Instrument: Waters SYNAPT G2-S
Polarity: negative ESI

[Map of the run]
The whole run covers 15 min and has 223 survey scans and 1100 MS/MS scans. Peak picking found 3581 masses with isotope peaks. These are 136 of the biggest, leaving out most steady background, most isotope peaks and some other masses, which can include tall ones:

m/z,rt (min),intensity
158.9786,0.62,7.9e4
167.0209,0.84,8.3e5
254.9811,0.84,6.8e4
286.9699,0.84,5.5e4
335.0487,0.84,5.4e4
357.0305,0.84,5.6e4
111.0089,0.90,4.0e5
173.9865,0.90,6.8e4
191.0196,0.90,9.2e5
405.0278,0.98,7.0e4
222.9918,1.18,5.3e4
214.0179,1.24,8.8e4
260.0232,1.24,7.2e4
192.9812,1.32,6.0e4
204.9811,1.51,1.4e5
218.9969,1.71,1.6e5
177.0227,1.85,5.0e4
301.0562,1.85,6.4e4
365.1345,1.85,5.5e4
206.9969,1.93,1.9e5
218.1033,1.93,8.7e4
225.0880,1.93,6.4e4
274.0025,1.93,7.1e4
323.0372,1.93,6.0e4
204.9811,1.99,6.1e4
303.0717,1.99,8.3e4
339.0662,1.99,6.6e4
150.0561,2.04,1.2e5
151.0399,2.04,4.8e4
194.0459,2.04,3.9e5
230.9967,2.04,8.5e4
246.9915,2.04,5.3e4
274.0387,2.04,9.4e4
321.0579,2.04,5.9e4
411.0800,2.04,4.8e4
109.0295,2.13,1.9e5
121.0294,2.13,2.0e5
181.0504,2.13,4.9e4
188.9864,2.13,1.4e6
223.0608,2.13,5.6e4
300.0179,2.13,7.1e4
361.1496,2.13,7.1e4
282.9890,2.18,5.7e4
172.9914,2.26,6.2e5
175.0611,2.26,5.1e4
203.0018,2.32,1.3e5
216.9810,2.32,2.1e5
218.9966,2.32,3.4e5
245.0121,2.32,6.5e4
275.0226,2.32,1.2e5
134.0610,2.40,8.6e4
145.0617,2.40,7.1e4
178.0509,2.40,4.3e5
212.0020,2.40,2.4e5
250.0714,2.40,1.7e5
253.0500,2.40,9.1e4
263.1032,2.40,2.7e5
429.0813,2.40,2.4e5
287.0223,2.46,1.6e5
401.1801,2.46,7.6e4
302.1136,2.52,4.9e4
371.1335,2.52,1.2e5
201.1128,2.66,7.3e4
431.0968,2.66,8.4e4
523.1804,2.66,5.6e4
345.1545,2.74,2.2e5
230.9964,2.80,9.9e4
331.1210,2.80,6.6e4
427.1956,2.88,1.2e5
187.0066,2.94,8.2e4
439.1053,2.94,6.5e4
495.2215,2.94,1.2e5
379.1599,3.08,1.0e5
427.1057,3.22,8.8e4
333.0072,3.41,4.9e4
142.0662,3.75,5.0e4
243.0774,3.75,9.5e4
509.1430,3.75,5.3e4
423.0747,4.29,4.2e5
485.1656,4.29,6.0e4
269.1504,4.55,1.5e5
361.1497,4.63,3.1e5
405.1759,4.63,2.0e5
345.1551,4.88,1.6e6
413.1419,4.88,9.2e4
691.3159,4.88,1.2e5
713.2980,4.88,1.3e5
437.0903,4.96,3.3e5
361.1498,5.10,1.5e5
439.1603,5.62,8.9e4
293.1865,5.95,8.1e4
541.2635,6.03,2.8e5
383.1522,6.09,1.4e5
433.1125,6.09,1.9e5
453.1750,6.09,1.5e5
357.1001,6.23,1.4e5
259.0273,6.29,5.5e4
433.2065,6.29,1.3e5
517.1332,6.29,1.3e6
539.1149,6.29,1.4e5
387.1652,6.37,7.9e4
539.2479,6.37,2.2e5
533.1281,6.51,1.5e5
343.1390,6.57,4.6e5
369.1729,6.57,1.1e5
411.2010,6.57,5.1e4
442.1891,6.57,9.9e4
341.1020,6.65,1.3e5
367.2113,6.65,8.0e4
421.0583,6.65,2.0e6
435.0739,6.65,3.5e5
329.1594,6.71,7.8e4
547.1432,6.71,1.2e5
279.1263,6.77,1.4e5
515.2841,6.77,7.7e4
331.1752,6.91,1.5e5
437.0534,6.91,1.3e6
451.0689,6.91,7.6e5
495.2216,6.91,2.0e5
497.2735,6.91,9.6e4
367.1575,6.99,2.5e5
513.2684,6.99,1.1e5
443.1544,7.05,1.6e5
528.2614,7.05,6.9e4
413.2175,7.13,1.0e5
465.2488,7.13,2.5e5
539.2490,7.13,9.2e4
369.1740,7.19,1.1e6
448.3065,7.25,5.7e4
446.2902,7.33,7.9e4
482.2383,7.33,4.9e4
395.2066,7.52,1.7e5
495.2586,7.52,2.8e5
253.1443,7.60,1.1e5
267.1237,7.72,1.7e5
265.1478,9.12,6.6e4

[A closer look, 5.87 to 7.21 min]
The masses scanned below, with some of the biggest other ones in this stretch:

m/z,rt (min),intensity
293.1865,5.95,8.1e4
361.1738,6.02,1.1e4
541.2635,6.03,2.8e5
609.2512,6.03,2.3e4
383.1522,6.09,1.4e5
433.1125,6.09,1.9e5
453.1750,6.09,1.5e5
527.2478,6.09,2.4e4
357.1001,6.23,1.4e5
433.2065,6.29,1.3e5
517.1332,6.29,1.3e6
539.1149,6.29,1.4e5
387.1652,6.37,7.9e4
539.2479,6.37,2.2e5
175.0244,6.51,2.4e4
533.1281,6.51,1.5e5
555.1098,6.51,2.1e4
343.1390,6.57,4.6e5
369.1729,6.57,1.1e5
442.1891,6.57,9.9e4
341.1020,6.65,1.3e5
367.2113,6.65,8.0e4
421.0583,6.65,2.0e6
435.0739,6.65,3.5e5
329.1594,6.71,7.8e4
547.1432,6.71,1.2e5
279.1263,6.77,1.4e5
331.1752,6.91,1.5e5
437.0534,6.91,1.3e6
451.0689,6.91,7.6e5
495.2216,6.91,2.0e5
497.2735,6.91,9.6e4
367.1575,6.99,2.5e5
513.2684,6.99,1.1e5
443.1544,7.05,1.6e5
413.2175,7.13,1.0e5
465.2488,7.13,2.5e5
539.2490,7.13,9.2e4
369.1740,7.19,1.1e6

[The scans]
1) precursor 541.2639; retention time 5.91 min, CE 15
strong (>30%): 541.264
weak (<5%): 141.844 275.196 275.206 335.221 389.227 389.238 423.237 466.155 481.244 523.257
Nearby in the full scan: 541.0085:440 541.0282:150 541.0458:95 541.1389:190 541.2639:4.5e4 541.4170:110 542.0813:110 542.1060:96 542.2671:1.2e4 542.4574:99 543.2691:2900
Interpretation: Tentative composition C27H41O11-. A better scan would help confirm this.
Peak formulas, by exact mass: 541.264: precursor | 523.257: C27H39O10- (loss of H2O) | 481.244: C25H37O9- (loss of C2H4O2) | 423.237: C23H35O7- | 335.221: C20H31O4-

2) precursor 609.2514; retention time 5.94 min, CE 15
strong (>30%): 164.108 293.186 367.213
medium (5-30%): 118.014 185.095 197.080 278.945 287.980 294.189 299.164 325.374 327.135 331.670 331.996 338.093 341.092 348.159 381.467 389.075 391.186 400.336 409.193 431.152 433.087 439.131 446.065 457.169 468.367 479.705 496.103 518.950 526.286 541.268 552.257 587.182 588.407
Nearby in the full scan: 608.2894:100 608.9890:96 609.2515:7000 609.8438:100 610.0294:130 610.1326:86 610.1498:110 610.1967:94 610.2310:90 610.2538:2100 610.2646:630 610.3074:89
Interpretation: Tentative composition C28H42NaO13-. Another ion of the same compound would help confirm this.

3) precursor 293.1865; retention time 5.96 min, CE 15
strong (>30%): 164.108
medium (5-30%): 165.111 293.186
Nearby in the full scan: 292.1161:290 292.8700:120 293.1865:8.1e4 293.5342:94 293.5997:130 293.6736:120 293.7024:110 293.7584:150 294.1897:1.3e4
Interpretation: Candidate ion formulas, none certain: C16H25N2O3- 0.81. The first would be C16H26N2O3 as [M-H]-.

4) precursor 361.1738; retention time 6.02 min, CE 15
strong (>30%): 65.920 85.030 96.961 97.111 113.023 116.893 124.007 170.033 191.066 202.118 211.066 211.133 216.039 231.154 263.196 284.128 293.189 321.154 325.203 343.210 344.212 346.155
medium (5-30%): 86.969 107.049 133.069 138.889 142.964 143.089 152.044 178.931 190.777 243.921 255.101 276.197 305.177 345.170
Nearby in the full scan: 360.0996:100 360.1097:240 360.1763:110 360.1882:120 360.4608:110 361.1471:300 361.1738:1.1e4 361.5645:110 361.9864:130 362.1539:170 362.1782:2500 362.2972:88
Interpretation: Losses from the precursor: H3PO4 to 263.196.

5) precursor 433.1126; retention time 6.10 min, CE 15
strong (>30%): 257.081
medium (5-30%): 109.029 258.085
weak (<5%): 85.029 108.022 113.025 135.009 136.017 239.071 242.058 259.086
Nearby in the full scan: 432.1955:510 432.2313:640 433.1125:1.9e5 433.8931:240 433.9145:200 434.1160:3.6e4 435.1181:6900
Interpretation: C21H21O10-; most likely C21H22O10 as [M-H]-. No structure assigned.
Peak formulas, by exact mass: 257.081: C15H13O4- | 239.071: C15H11O3- | 113.025: C5H5O3- | 109.029: C6H5O2- | 85.029: C4H5O2-

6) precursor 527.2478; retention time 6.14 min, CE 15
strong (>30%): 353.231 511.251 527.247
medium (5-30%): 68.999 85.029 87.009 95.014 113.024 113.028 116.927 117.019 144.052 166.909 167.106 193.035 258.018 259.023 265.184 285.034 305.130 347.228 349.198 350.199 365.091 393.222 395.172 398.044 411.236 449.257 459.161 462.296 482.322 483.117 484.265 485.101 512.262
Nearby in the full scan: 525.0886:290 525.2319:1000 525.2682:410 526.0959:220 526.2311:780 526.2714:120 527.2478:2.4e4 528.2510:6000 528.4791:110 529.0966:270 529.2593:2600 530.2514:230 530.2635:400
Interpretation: Unknown.

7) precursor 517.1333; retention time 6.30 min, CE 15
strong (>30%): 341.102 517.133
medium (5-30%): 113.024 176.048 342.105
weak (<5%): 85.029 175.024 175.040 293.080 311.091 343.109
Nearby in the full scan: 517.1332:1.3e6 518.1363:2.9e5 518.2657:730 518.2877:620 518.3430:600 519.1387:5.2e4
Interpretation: Losses from the precursor: C6H8O6 to 341.102. Candidate ion formulas, none certain: C19H26N4O11P- 0.08. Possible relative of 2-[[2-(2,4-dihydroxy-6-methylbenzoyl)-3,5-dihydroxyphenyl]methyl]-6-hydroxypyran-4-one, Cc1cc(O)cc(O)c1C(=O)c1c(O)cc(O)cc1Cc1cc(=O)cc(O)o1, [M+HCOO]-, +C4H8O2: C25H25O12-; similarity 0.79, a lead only.

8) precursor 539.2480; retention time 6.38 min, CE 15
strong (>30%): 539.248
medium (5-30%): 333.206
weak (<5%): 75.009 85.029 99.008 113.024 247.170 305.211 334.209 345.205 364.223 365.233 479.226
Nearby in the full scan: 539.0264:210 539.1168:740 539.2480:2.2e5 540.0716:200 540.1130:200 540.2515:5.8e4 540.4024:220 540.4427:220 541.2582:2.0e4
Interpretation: Tentative composition C27H39O11-. Another ion of the same compound would help confirm this.
Peak formulas, by exact mass: 539.248: precursor | 479.226: C25H35O9- (loss of C2H4O2) | 365.233: C21H33O5- | 345.205: C21H29O4- | 333.206: C20H29O4- | 305.211: C19H29O3- | 247.170: C16H23O2- | 113.024: C5H5O3- | 99.008: C4H3O3- | 85.029: C4H5O2- | 75.009: C2H3O3-

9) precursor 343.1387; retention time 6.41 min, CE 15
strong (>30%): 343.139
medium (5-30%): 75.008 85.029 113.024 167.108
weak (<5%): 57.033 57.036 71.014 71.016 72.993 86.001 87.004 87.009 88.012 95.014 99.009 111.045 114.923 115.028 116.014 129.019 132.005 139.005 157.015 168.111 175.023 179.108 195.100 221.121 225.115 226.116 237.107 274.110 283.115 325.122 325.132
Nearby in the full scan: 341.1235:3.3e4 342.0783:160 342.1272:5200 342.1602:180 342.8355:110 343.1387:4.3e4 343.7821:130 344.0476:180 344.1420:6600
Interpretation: Composition C16H23O8-; not identified further.
Peak formulas, by exact mass: 343.139: precursor | 325.132: C16H21O7- (loss of H2O) | 225.115: C12H17O4- | 179.108: C11H15O2- | 167.108: C10H15O2- | 157.015: C6H5O5- | 129.019: C5H5O4- | 113.024: C5H5O3- | 111.045: C6H7O2- | 99.009: C4H3O3- | 95.014: C5H3O2- | 87.009: C3H3O3- | 85.029: C4H5O2- | 75.008: C2H3O3- | 72.993: C2HO3- | 71.014: C3H3O2-

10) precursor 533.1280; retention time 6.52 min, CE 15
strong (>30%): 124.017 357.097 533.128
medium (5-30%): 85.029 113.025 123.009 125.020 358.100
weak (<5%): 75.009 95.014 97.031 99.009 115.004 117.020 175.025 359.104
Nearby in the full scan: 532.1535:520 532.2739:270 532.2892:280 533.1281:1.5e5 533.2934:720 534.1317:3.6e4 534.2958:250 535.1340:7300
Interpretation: Tentative composition C25H25O13-.
Peak formulas, by exact mass: 533.128: precursor | 357.097: C19H17O7- | 175.025: C6H7O6- | 113.025: C5H5O3- | 95.014: C5H3O2- | 85.029: C4H5O2-

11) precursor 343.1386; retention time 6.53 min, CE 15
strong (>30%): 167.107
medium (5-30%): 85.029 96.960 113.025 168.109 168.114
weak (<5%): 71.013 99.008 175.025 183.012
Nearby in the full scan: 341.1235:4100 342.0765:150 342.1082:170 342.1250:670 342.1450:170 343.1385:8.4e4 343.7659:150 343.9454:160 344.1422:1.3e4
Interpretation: C16H23O8-; most likely C16H24O8 as [M-H]-. No structure assigned. A better scan would help confirm this.
Peak formulas, by exact mass: 167.107: C10H15O2- | 113.025: C5H5O3- | 85.029: C4H5O2-

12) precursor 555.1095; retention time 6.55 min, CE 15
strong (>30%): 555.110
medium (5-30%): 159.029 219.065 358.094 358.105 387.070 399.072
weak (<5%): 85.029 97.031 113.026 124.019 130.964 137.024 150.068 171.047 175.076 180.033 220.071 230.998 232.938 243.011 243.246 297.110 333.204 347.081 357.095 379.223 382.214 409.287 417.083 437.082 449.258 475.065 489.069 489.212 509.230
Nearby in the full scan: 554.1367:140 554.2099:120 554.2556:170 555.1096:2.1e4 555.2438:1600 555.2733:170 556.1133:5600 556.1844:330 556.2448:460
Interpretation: Tentative composition C25H24NaO13-. Another ion of the same compound would help confirm this.
Peak formulas, by exact mass: 555.110: precursor | 437.082: C21H18NaO9- | 357.095: C17H18NaO7- | 297.110: C16H18NaO4- | 243.011: C7H8NaO8- | 175.076: C11H11O2- | 159.029: C6H7O5- | 137.024: C7H5O3- | 97.031: C5H5O2- | 85.029: C4H5O2-

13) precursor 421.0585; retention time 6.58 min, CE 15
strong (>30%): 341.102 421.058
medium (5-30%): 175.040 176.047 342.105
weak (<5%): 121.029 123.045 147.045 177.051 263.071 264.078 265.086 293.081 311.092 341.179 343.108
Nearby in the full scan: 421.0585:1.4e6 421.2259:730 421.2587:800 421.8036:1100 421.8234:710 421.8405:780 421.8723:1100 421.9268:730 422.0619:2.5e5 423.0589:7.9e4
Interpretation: C19H17O9S-; most likely C19H18O9S as [M-H]-. No structure assigned.
Peak formulas, by exact mass: 421.058: precursor | 341.102: C19H17O6- (loss of SO3) | 311.092: C18H15O5- | 175.040: C10H7O3-

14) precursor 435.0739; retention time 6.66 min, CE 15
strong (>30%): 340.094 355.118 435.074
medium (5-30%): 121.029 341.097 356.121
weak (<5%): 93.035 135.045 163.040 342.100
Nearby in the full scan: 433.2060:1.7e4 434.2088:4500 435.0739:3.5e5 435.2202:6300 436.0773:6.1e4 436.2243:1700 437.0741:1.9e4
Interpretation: Losses from the precursor: SO3 to 355.118. Candidate ion formulas, none certain: C20H21O7P2- 0.27.

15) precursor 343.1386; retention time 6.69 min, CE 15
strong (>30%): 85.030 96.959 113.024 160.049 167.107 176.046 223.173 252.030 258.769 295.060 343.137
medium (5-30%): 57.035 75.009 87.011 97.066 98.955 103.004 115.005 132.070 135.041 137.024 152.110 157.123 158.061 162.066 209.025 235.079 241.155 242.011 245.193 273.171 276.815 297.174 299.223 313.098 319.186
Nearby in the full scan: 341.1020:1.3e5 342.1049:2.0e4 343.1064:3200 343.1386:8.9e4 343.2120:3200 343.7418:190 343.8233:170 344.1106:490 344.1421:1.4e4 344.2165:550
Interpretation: Losses from the precursor: C6H8O6 to 167.107.

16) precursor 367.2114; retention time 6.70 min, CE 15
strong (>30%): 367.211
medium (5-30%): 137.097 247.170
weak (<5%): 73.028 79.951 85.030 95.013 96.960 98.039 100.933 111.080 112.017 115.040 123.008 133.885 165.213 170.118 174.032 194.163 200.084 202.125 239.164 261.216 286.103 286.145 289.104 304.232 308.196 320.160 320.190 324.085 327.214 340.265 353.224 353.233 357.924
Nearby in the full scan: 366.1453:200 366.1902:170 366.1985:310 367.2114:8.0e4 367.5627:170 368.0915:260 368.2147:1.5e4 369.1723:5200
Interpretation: Tentative composition C20H31O6-. Another ion of the same compound would help confirm this.

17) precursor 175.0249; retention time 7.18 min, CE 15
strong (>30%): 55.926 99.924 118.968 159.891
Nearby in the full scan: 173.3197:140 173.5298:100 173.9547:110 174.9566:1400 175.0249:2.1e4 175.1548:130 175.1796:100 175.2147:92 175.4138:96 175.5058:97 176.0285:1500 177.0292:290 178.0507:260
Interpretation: Tentative composition C6H7O6-. Possibly formed in the source. Some main peaks are unassigned, so the spectrum may be mixed.

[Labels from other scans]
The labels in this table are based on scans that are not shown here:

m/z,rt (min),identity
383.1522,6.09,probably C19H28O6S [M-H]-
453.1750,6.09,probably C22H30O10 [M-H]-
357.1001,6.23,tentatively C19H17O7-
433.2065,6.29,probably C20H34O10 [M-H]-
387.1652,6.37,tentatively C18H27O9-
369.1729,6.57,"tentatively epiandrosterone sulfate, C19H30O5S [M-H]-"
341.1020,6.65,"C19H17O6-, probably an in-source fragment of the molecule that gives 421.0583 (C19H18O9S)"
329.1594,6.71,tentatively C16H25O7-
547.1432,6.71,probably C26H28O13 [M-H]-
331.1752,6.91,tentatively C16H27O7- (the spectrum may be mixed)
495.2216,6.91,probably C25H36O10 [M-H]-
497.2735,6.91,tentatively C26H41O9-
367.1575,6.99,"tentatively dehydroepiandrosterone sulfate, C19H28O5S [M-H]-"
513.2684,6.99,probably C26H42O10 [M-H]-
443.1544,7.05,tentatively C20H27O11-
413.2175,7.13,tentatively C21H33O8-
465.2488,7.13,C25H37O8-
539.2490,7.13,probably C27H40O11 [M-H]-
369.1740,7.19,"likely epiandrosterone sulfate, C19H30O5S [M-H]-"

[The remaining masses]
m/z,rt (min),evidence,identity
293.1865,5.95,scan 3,unlabelled
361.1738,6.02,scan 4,unlabelled
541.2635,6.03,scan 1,tentatively C27H41O11-
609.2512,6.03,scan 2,tentatively C28H42NaO13-
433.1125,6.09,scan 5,probably C21H22O10 [M-H]-
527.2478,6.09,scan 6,unlabelled
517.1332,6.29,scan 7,unlabelled
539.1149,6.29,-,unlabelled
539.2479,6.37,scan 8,tentatively C27H39O11-
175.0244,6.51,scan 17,tentatively C6H7O6- (the spectrum may be mixed)
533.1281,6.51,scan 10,tentatively C25H25O13-
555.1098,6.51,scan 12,tentatively C25H24NaO13-
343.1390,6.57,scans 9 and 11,probably C16H24O8 [M-H]-
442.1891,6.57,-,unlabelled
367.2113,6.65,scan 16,tentatively C20H31O6-
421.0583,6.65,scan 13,probably C19H18O9S [M-H]-
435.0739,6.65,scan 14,unlabelled
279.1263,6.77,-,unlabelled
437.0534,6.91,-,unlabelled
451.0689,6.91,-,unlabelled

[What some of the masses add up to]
- At 6.65 min, 2 masses probably come from one molecule, C19H18O9S: 421.0583 [M-H]- and 341.1020 fragment.